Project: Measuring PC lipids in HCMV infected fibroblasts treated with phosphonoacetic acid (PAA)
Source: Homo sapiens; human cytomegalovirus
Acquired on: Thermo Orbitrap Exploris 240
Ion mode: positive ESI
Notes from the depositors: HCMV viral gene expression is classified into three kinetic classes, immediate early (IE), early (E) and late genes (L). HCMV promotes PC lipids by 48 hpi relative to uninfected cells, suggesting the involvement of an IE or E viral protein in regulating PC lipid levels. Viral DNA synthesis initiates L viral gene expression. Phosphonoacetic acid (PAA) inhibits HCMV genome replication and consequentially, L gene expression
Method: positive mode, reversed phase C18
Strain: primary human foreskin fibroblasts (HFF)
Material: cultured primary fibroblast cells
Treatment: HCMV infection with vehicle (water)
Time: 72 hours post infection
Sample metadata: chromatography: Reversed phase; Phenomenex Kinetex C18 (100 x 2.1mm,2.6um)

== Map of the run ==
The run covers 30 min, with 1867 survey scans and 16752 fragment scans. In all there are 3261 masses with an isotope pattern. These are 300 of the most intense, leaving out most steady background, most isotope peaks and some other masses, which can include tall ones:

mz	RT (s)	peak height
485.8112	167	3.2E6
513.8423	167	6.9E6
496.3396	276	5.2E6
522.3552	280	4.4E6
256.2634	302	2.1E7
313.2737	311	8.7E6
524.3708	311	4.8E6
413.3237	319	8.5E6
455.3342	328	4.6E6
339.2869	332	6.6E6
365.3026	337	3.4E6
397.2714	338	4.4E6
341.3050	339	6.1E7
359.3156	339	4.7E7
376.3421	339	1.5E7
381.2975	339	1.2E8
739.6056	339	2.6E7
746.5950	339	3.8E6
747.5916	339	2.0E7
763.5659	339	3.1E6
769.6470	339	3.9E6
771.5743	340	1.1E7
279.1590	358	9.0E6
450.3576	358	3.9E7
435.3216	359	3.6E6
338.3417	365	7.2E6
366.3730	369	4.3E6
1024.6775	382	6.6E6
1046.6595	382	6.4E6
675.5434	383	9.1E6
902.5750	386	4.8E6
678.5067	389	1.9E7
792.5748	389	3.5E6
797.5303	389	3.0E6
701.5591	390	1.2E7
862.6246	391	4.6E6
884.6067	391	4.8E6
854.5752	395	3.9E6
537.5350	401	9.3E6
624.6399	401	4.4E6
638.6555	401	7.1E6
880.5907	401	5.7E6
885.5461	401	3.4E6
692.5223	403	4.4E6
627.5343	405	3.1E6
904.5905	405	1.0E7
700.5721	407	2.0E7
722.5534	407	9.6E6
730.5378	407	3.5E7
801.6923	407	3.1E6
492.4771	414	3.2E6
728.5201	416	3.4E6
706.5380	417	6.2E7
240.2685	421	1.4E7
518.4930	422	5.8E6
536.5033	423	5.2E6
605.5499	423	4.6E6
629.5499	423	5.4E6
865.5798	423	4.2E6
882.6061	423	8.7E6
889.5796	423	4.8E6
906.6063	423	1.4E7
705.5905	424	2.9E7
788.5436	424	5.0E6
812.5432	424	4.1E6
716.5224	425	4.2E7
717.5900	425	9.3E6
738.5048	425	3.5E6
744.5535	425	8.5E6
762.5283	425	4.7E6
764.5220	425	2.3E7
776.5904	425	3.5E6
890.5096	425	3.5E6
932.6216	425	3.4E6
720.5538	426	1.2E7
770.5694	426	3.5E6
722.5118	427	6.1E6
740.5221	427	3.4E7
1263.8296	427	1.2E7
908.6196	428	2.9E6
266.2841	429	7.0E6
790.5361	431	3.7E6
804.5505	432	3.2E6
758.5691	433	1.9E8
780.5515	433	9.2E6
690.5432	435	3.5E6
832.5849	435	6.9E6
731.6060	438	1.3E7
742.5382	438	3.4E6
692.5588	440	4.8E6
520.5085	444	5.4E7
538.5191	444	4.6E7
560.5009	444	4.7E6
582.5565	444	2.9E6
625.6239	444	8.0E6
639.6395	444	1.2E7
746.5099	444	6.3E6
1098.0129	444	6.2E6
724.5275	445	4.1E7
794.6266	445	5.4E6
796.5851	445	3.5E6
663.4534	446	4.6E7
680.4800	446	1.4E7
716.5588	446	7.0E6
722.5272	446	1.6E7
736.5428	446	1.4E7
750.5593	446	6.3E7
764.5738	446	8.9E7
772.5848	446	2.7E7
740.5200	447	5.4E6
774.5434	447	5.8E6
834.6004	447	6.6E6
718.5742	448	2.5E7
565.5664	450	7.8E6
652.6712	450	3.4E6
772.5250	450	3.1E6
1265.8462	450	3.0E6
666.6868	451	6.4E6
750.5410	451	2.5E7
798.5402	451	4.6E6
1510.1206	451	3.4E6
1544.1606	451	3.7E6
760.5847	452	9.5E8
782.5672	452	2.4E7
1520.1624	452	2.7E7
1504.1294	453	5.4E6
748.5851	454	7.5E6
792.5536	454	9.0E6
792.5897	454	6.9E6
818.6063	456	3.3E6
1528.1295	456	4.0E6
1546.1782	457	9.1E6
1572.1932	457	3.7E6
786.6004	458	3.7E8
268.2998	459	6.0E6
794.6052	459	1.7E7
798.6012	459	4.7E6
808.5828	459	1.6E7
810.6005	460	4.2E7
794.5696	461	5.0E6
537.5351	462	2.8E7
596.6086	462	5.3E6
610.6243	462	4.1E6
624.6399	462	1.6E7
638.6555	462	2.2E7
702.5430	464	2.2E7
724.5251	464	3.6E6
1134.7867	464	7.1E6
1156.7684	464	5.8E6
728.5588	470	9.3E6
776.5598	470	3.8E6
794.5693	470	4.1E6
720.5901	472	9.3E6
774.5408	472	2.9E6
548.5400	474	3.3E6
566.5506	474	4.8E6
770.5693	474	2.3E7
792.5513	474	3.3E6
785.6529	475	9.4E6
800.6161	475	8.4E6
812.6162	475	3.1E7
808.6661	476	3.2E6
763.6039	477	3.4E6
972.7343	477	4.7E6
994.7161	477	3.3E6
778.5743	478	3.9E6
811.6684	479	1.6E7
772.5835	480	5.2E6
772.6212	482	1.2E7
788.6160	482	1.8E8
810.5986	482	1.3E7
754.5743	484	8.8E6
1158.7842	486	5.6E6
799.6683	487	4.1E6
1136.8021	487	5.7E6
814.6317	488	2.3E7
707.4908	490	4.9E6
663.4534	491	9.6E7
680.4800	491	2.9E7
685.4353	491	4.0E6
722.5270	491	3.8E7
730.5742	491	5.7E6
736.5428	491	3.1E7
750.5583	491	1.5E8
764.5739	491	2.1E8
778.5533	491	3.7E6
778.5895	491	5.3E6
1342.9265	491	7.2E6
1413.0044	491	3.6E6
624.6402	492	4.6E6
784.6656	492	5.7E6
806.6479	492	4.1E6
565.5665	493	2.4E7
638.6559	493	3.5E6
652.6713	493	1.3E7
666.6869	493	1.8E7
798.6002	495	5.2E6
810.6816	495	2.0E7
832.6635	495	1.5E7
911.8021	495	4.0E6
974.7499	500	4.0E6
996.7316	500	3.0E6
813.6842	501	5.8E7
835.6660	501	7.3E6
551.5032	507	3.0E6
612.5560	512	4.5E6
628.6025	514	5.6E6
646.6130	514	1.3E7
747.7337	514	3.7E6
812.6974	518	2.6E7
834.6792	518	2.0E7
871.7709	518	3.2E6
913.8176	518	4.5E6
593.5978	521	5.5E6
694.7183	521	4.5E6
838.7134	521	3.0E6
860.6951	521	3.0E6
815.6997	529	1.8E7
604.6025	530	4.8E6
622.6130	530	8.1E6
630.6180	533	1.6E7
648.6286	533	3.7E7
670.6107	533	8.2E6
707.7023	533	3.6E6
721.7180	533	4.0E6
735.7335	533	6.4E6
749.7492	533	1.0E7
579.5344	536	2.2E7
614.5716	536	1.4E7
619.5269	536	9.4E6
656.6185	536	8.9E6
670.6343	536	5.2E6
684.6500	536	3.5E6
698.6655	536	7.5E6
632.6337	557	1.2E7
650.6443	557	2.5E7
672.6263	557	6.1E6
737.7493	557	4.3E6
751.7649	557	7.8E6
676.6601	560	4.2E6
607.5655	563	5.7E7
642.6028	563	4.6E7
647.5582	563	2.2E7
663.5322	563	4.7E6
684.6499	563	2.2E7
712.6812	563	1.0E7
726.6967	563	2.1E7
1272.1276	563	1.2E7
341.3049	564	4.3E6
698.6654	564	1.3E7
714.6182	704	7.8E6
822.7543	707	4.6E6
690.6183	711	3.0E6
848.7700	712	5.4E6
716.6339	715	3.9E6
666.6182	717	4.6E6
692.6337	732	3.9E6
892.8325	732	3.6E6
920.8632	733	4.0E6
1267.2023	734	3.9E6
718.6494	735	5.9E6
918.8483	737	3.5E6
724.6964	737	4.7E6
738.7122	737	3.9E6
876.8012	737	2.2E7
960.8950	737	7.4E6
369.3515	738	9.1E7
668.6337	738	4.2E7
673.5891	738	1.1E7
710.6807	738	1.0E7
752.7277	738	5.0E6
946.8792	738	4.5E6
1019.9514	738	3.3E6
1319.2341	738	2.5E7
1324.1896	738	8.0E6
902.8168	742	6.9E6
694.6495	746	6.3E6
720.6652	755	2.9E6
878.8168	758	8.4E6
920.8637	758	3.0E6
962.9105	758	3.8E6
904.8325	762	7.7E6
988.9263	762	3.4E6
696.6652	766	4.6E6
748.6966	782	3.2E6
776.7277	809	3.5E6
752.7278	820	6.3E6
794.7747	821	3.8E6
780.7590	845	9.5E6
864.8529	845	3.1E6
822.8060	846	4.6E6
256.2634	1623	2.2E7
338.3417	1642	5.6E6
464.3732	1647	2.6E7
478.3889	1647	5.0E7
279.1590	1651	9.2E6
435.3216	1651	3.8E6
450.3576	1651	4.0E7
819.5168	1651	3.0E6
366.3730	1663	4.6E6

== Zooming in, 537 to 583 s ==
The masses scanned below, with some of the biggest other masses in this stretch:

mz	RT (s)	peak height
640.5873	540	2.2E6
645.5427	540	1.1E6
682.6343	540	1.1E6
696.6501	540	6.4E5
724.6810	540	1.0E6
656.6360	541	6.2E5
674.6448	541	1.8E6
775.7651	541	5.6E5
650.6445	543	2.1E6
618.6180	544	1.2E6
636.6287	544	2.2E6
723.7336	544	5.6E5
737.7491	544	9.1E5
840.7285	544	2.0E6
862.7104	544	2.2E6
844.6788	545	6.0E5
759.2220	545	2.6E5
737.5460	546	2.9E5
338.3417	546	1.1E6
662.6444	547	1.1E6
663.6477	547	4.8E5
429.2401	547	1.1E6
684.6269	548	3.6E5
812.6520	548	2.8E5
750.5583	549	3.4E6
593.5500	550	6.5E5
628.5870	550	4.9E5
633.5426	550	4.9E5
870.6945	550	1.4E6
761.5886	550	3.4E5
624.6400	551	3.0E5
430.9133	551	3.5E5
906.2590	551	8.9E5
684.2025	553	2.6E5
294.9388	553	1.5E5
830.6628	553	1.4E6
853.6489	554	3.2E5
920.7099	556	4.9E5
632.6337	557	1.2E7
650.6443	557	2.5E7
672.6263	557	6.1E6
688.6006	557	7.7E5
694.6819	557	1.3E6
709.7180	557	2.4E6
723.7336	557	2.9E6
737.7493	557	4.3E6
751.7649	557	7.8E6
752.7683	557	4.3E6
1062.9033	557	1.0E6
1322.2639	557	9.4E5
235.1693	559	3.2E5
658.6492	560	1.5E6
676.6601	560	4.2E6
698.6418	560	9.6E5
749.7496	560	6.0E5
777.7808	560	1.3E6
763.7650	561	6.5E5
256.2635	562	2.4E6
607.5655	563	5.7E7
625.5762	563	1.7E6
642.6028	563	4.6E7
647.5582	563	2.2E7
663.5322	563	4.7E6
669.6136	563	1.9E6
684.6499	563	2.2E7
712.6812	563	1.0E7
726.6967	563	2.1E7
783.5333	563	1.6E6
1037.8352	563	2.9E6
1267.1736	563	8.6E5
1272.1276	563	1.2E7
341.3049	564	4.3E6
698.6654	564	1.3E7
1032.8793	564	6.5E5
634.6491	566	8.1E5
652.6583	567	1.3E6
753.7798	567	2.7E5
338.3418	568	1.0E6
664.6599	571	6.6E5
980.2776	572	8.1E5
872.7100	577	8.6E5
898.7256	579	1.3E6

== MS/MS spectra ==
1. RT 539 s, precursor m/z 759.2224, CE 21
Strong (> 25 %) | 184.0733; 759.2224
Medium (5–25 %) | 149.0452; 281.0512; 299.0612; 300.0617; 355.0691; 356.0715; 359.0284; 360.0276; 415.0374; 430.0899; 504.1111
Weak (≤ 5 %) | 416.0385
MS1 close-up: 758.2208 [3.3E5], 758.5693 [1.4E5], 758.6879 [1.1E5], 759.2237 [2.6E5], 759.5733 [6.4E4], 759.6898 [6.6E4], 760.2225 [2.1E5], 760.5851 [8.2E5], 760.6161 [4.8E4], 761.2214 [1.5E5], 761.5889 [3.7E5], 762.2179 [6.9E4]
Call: Unknown. The spectrum may be mixed.

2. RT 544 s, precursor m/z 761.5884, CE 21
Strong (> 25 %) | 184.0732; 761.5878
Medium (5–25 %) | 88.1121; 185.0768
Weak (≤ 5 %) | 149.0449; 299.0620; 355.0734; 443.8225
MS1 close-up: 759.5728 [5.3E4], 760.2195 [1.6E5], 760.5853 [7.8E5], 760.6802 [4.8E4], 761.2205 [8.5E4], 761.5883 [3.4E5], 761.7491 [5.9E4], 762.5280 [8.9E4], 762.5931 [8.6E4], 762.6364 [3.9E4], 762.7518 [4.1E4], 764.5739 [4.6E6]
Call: Probably PC 34:1, C42H82NO8P, as [M+H]+. What was isolated is the M+1 isotope of that ion. Estimated probability 0.87.

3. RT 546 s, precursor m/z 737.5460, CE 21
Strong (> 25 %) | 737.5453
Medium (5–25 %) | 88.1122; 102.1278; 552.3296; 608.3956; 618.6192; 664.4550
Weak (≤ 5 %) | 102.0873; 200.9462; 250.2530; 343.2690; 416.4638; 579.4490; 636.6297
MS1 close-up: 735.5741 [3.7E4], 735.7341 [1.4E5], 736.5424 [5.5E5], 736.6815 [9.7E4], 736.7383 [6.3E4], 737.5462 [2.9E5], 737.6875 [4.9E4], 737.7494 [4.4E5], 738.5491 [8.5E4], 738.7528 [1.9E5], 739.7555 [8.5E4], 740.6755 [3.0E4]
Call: Unassigned. The spectrum may be mixed.

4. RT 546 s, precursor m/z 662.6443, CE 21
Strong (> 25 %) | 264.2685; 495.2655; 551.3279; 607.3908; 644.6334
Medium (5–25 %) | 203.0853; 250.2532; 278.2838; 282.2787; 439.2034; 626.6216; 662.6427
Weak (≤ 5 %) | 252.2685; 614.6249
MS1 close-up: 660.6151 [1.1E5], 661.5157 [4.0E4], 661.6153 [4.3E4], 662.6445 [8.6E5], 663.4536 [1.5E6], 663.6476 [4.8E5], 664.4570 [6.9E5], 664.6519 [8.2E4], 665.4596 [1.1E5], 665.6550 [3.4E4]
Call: Level 3: Cer 18:1;O2/25:1 | C43H83NO3 | [M+H]+.
Peak formulas, by exact mass: 250.2532: C17H32N+; 252.2685: C17H34N+; 264.2685: C18H34N+; 278.2838: C19H36N+; 282.2787: C18H36NO+; 626.6216: C43H80NO+; 644.6334: C43H82NO2+; 662.6427: precursor

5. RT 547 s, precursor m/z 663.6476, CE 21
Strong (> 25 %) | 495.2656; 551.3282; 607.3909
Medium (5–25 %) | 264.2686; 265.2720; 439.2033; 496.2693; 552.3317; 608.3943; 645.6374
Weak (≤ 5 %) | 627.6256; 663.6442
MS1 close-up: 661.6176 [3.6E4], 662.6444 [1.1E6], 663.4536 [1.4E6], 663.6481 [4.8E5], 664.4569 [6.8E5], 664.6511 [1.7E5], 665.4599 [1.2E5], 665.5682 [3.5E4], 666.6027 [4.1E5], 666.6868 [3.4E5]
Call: Composition C43H84NO3+; not identified further. What was isolated is the M+1 isotope of that ion. The spectrum may be mixed.

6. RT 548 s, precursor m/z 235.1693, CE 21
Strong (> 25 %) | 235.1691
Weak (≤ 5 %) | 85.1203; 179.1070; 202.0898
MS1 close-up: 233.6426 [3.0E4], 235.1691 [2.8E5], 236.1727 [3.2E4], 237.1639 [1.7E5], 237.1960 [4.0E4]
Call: Tentative composition C15H23O2+.

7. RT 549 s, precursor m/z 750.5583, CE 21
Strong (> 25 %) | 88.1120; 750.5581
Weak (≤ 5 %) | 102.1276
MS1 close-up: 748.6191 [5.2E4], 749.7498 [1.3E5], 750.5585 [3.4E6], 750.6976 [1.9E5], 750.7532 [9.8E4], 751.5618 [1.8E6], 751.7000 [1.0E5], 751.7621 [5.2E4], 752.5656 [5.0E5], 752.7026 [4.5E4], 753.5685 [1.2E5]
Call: Candidate ion formulas, none certain: C47H77NO4P+, score 0.42.

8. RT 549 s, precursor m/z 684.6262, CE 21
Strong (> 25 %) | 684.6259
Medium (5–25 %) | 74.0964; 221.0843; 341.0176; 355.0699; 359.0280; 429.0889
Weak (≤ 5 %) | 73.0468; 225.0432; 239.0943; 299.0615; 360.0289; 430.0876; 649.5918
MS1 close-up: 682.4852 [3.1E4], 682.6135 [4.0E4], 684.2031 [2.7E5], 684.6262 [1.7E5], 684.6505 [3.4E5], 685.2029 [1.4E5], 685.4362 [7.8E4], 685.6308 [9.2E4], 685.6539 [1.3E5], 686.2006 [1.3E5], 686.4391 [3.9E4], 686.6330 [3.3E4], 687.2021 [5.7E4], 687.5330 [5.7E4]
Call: Elutes with scan 4, and together they fit one molecule, C43H83NO3, as [M+H]+ there and [M+Na]+ here. Going by this scan only: Likely siloxane background ion. Estimated probability 0.95. The spectrum may be mixed.

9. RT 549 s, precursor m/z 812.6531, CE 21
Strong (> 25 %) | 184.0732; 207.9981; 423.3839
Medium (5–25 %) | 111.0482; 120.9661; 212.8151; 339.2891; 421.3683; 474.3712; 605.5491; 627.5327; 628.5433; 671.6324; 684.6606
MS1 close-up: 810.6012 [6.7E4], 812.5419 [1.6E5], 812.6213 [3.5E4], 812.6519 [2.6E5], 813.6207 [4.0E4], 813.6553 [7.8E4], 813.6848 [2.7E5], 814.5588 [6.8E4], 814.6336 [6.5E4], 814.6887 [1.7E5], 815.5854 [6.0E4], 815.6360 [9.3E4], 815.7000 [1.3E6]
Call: Tentative composition C47H91NO7P+. Estimated probability 0.79. Likely class: Glycerophospholipids.
Peak formulas, by exact mass: 184.0732: C5H15NO4P+; 339.2891: C21H39O3+; 421.3683: C27H49O3+; 423.3839: C27H51O3+; 474.3712: C26H53NO4P+; 605.5491: C39H73O4+; 628.5433: C37H75NO4P+; 671.6324: C45H83O3+

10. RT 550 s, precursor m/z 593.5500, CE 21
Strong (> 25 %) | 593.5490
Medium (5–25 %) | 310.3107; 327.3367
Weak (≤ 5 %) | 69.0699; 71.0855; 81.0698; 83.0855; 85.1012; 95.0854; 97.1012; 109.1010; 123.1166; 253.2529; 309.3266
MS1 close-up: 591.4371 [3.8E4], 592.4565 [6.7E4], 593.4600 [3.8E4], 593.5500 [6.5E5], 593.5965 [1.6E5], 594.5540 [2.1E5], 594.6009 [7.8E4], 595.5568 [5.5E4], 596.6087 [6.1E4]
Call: Tentative composition C38H73O4+. Estimated probability 0.61.
Peak formulas, by exact mass: 69.0699: C5H9+; 71.0855: C5H11+; 81.0698: C6H9+; 83.0855: C6H11+; 85.1012: C6H13+; 95.0854: C7H11+; 97.1012: C7H13+; 109.1010: C8H13+; 123.1166: C9H15+; 253.2529: C17H33O+; 593.5490: precursor

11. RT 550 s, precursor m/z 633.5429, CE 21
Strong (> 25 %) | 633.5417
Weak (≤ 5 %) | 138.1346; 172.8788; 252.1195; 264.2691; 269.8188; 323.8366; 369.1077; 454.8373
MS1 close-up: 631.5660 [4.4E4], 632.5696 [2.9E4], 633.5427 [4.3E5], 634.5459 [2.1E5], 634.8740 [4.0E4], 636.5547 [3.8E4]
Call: Composition C38H74NaO5+; not identified further. This ion alone may not settle the call.

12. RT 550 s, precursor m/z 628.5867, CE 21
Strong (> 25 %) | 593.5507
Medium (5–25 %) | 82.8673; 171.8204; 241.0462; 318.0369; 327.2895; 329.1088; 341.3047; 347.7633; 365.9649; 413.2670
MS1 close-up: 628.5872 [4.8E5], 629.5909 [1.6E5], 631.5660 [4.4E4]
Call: Tentative composition C38H78NO5+.
Peak formulas, by exact mass: 327.2895: C20H39O3+; 341.3047: C21H41O3+; 593.5507: C38H73O4+

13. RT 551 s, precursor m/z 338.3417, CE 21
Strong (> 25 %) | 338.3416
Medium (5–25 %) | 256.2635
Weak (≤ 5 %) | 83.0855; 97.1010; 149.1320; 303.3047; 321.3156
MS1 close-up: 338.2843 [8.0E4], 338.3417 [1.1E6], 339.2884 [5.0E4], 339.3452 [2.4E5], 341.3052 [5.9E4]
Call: C22H44NO+; most likely C22H43NO as [M+H]+. No structure assigned. Estimated probability 0.75.
Ranked candidates for C22H43NO [M+H]+: 0.11 N-cyclohexylhexadecanamide, CCCCCCCCCCCCCCCC(=O)NC1CCCCC1; 0.89 other
Peak formulas, by exact mass: 83.0855: C6H11+; 97.1010: C7H13+; 149.1320: C11H17+; 256.2635: C16H34NO+; 303.3047: C22H39+; 321.3156: C22H41O+; 338.3416: precursor

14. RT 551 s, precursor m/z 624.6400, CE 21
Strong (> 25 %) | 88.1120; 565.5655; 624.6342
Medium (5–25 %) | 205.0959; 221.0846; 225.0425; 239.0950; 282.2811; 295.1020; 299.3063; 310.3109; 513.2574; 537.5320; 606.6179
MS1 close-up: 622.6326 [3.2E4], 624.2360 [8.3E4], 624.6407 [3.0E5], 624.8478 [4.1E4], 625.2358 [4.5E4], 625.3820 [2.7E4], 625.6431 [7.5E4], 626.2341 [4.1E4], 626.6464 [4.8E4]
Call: Mass differences fit C3H9N to 565.5655.

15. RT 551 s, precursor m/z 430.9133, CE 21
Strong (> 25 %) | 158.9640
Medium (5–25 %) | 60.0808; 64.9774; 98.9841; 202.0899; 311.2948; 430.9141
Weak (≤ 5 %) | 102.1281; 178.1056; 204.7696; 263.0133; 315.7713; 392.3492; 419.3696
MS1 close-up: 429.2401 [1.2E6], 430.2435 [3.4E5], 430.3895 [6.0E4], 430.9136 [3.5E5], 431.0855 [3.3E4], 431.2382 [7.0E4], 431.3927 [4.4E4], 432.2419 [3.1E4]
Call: Likely salt cluster ion. Estimated probability 0.80. The spectrum may be mixed.

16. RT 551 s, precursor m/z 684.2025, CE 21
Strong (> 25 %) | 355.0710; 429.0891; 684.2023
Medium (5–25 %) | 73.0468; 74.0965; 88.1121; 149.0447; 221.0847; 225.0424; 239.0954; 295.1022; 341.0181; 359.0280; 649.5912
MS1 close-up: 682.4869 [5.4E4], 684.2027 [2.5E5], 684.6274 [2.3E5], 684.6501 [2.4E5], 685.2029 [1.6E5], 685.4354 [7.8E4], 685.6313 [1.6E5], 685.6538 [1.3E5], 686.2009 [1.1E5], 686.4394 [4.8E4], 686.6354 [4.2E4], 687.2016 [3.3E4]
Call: Likely siloxane background ion. Estimated probability 0.95. The spectrum may be mixed.

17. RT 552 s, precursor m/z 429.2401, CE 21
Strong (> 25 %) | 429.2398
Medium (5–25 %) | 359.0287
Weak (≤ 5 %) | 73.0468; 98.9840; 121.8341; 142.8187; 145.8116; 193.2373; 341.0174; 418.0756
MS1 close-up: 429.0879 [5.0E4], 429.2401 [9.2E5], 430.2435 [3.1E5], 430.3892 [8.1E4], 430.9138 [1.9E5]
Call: Likely siloxane background ion. This scan alone may not settle the call. Estimated probability 0.93.

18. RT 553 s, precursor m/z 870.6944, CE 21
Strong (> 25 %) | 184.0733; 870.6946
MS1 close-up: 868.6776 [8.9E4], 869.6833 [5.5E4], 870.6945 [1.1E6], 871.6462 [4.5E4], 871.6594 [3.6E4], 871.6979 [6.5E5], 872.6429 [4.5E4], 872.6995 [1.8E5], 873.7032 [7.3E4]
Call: Lipid PC 42:2 (C50H96NO8P, [M+H]+); chains and positions are not fixed. This scan alone may not settle the call. Estimated probability 0.92.
Peak formulas, by exact mass: 184.0733: C5H15NO4P+; 870.6946: precursor

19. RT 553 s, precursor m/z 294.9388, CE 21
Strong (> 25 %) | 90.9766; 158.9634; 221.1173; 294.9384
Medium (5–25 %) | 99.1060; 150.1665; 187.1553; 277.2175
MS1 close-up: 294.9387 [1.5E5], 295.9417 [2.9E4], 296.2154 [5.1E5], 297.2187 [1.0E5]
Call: Likely salt cluster ion. Estimated probability 0.95.

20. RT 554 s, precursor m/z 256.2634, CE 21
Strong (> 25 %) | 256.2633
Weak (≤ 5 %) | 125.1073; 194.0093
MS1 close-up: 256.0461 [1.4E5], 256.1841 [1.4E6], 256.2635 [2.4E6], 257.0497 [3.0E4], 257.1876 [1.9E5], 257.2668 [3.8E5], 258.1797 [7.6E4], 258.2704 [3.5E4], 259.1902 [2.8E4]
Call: Composition C16H34NO+; not identified further. May be an in-source fragment.

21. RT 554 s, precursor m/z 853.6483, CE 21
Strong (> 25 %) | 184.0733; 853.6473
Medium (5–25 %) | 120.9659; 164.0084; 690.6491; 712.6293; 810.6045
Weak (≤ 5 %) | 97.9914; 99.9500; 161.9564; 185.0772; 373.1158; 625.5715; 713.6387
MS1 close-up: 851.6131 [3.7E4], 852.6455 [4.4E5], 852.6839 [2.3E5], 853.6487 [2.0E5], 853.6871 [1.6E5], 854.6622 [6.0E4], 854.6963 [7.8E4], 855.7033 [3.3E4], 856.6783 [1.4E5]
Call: Tentative composition C47H92NNaO8P+. What was isolated is the M+1 isotope of that ion. Estimated probability 0.89.

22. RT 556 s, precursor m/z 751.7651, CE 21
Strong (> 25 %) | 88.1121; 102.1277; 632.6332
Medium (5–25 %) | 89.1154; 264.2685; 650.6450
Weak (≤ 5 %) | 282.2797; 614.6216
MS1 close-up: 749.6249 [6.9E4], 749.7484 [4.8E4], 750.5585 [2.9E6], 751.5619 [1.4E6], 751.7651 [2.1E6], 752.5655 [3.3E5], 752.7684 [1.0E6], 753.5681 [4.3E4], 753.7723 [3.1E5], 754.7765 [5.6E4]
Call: Candidate ion formulas, none certain: C48H99N2O3+, score 0.80. If right, neutral C48H98N2O3, [M+H]+. If C48H99N2O3+: fragment formulas: 650.6450 C42H84NO3+, 264.2685 C18H34N+, 102.1277 C6H16N+, 88.1121 C5H14N+.

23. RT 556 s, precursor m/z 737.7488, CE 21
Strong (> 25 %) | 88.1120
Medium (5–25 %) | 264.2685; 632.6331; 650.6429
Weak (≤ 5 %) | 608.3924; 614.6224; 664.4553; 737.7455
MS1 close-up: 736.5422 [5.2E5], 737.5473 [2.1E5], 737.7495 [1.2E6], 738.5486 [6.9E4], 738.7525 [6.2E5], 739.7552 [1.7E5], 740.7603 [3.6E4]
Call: Candidate ion formulas, none certain: C47H97N2O3+, score 0.83. If right, neutral C47H96N2O3, [M+H]+. If C47H97N2O3+: fragment formulas: 650.6429 C42H84NO3+, 264.2685 C18H34N+, 88.1120 C5H14N+.

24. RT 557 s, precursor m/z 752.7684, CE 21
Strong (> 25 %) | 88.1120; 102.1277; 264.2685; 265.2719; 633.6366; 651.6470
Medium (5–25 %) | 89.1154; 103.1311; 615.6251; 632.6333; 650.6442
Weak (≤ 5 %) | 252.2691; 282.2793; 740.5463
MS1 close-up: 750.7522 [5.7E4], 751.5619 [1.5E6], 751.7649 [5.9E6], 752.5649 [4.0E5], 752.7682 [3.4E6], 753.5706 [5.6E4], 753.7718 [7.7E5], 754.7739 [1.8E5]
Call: No confident match or formula.

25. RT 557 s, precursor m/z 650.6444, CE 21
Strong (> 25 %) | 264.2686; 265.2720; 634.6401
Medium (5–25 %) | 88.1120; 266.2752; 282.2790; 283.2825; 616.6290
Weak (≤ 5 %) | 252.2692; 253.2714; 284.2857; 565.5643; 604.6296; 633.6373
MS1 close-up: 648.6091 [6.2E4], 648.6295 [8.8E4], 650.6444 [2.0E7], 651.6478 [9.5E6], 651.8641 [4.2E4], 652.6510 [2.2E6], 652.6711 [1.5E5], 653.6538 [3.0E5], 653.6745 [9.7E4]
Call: Lipid: Cer 18:1;O2/24:0 (C42H83NO3, [M+H]+).
Peak formulas, by exact mass: 88.1120: C5H14N+; 264.2686: C18H34N+; 282.2790: C18H36NO+

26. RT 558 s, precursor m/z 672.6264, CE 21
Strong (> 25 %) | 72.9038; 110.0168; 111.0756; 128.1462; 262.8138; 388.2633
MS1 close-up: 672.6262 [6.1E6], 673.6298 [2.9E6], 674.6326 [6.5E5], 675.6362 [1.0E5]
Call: Appears at about the same time as scan 25, and together they fit one molecule, C42H83NO3, as [M+H]+ there and [M+Na]+ here. So this ion is probably C42H83NNaO3+.

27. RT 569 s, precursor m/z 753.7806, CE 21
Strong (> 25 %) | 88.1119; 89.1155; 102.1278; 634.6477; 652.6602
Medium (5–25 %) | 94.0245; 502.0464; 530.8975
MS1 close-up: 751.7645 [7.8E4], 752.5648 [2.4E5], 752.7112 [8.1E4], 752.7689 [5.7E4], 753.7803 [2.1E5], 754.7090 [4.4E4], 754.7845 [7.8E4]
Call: Candidate ion formulas, none certain: C48H101N2O3+, score 0.22.

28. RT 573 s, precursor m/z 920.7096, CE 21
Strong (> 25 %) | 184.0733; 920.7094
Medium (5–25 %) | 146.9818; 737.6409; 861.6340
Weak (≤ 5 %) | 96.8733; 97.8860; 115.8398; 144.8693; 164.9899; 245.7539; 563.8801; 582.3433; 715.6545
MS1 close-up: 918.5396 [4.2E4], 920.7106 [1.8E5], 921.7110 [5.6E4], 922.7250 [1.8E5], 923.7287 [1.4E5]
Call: Tentative composition C52H100NNaO8P+. Estimated probability 0.89. Likely class: Glycerophospholipids. This ion alone may not settle the call.
Peak formulas, by exact mass: 146.9818: C2H5NaO4P+; 861.6340: C49H91NaO8P+; 920.7094: precursor

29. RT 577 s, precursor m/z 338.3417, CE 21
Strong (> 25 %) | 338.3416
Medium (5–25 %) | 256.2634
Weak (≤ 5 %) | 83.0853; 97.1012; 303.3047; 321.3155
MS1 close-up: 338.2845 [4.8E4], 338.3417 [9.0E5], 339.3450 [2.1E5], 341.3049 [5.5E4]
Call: C22H44NO+; most likely C22H43NO as [M+H]+. No structure assigned. Estimated probability 0.75.
Ranked candidates for C22H43NO [M+H]+: 0.11 N-cyclohexylhexadecanamide, CCCCCCCCCCCCCCCC(=O)NC1CCCCC1; 0.89 other
Peak formulas, by exact mass: 83.0853: C6H11+; 97.1012: C7H13+; 256.2634: C16H34NO+; 303.3047: C22H39+; 321.3155: C22H41O+; 338.3416: precursor

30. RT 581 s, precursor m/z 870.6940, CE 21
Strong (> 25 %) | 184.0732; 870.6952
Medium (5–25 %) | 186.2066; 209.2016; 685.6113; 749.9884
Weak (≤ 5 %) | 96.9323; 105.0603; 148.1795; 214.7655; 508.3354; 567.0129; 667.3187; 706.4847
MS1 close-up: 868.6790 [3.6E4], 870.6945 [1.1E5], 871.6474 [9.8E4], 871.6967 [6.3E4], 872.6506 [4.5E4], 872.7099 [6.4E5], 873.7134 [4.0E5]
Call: Lipid: PC 42:2 (C50H96NO8P, [M+H]+).
Peak formulas, by exact mass: 184.0732: C5H15NO4P+; 685.6113: C45H81O4+; 870.6952: precursor

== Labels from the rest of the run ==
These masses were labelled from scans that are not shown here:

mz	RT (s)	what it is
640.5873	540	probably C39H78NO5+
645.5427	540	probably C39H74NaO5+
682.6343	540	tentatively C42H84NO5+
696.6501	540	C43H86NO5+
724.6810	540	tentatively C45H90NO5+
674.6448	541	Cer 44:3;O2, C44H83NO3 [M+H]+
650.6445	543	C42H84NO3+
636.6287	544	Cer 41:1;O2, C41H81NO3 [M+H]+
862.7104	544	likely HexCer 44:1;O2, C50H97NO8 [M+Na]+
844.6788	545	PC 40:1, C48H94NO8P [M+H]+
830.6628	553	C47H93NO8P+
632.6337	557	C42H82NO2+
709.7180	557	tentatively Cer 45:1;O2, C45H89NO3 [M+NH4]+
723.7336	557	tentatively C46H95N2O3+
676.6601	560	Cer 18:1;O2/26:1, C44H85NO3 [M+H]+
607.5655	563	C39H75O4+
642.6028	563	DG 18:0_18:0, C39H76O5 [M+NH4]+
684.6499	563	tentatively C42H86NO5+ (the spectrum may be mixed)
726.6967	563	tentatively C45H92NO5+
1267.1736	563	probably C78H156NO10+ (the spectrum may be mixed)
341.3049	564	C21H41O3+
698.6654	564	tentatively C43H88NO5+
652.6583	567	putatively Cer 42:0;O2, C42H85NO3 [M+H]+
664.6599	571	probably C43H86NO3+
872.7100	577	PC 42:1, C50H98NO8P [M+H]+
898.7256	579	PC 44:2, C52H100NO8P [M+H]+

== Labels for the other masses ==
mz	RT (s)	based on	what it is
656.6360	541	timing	probably [M+H-H2O]+ of the molecule that gives 674.6448 (Cer 44:3;O2)
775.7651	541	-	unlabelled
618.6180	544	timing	probably [M+H-H2O]+ of the molecule that gives 636.6287 (Cer 41:1;O2)
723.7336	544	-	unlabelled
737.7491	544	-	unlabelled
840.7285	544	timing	probably [M+H]+ of the molecule that gives 862.7104 (likely HexCer 44:1;O2)
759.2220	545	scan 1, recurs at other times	unlabelled (perhaps background, or a peak's tail)
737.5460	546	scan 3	unlabelled
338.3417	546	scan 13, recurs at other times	probably C22H43NO [M+H]+ (perhaps background, or a peak's tail)
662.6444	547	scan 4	Cer 18:1;O2/25:1, C43H83NO3 [M+H]+
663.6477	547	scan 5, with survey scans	probably an isotope peak of 662.6444
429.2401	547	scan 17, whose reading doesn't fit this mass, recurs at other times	unlabelled (perhaps background, or a peak's tail)
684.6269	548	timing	probably [M+Na]+ of the molecule that gives 662.6444 (Cer 18:1;O2/25:1)
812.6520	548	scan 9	tentatively C47H91NO7P+
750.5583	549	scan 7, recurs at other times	unlabelled (perhaps background, or a peak's tail)
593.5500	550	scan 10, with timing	C38H73O4+, probably an in-source fragment of the molecule that gives 628.5870 (tentatively C38H78NO5+)
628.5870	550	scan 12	tentatively C38H78NO5+
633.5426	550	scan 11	probably C38H74NaO5+
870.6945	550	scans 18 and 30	likely PC 42:2, C50H96NO8P [M+H]+
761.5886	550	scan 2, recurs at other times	perhaps an isotope peak of C42H83NO8P+ (perhaps background, or a peak's tail)
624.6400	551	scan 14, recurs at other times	unlabelled (perhaps background, or a peak's tail)
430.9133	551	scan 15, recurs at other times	probably a salt cluster ion (perhaps background, or a peak's tail)
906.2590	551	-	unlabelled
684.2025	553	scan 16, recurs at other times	probably a siloxane background ion (perhaps background, or a peak's tail)
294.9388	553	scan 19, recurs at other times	probably a salt cluster ion (perhaps background, or a peak's tail)
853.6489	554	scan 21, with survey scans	probably an isotope peak of 852.6453
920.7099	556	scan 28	tentatively C52H100NNaO8P+
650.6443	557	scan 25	Cer 18:1;O2/24:0, C42H83NO3 [M+H]+
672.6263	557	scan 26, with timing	probably [M+Na]+ of the molecule that gives 650.6443 (Cer 18:1;O2/24:0)
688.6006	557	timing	probably [M+K]+ of the molecule that gives 650.6443 (Cer 18:1;O2/24:0)
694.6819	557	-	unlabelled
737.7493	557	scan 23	unlabelled
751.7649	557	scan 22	unlabelled
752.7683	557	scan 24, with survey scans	probably an isotope peak of 751.7649
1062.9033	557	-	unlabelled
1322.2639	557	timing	probably [2M+Na]+ of the molecule that gives 650.6443 (Cer 18:1;O2/24:0)
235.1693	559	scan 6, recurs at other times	tentatively C15H23O2+ (perhaps background, or a peak's tail)
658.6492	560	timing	probably [M+H-H2O]+ of the molecule that gives 676.6601 (Cer 18:1;O2/26:1)
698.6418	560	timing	probably [M+Na]+ of the molecule that gives 676.6601 (Cer 18:1;O2/26:1)
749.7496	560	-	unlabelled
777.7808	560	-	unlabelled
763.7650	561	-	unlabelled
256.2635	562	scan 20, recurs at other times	probably C16H34NO+ (perhaps background, or a peak's tail)
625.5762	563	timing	probably [M+H]+ of the molecule that gives 642.6028 (DG 18:0_18:0)
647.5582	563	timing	probably [M+Na]+ of the molecule that gives 642.6028 (DG 18:0_18:0)
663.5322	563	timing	probably [M+K]+ of the molecule that gives 642.6028 (DG 18:0_18:0)
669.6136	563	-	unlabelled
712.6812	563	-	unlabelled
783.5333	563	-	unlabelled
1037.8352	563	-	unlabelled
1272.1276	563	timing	probably [2M+Na]+ of the molecule that gives 642.6028 (DG 18:0_18:0)
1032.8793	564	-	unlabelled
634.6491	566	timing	probably [M+H-H2O]+ of the molecule that gives 652.6583 (putatively Cer 42:0;O2)
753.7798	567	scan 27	unlabelled
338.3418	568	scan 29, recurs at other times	probably C22H43NO [M+H]+ (perhaps background, or a peak's tail)
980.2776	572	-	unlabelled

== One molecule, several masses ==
- At 541 s, 2 masses probably come from one molecule, Cer 44:3;O2 (C44H83NO3): 674.6448 [M+H]+ and 656.6360 [M+H-H2O]+.
- At 544 s, 2 masses probably come from one molecule, likely HexCer 44:1;O2 (C50H97NO8): 862.7104 [M+Na]+ and 840.7285 [M+H]+.
- At 544 s, 2 masses probably come from one molecule, Cer 41:1;O2 (C41H81NO3): 636.6287 [M+H]+ and 618.6180 [M+H-H2O]+.
- At 547 s, 2 masses probably come from one molecule, Cer 18:1;O2/25:1 (C43H83NO3): 662.6444 [M+H]+ and 684.6269 [M+Na]+.
- At 557 s, 4 masses probably come from one molecule, Cer 18:1;O2/24:0 (C42H83NO3): 650.6443 [M+H]+, 672.6263 [M+Na]+, 688.6006 [M+K]+ and 1322.2639 [2M+Na]+.
- At 560 s, 3 masses probably come from one molecule, Cer 18:1;O2/26:1 (C44H85NO3): 676.6601 [M+H]+, 698.6418 [M+Na]+ and 658.6492 [M+H-H2O]+.
- At 563 s, 5 masses probably come from one molecule, DG 18:0_18:0 (C39H76O5): 642.6028 [M+NH4]+, 625.5762 [M+H]+, 647.5582 [M+Na]+, 663.5322 [M+K]+ and 1272.1276 [2M+Na]+.
- At 567 s, 2 masses probably come from one molecule, putatively Cer 42:0;O2 (C42H85NO3): 652.6583 [M+H]+ and 634.6491 [M+H-H2O]+.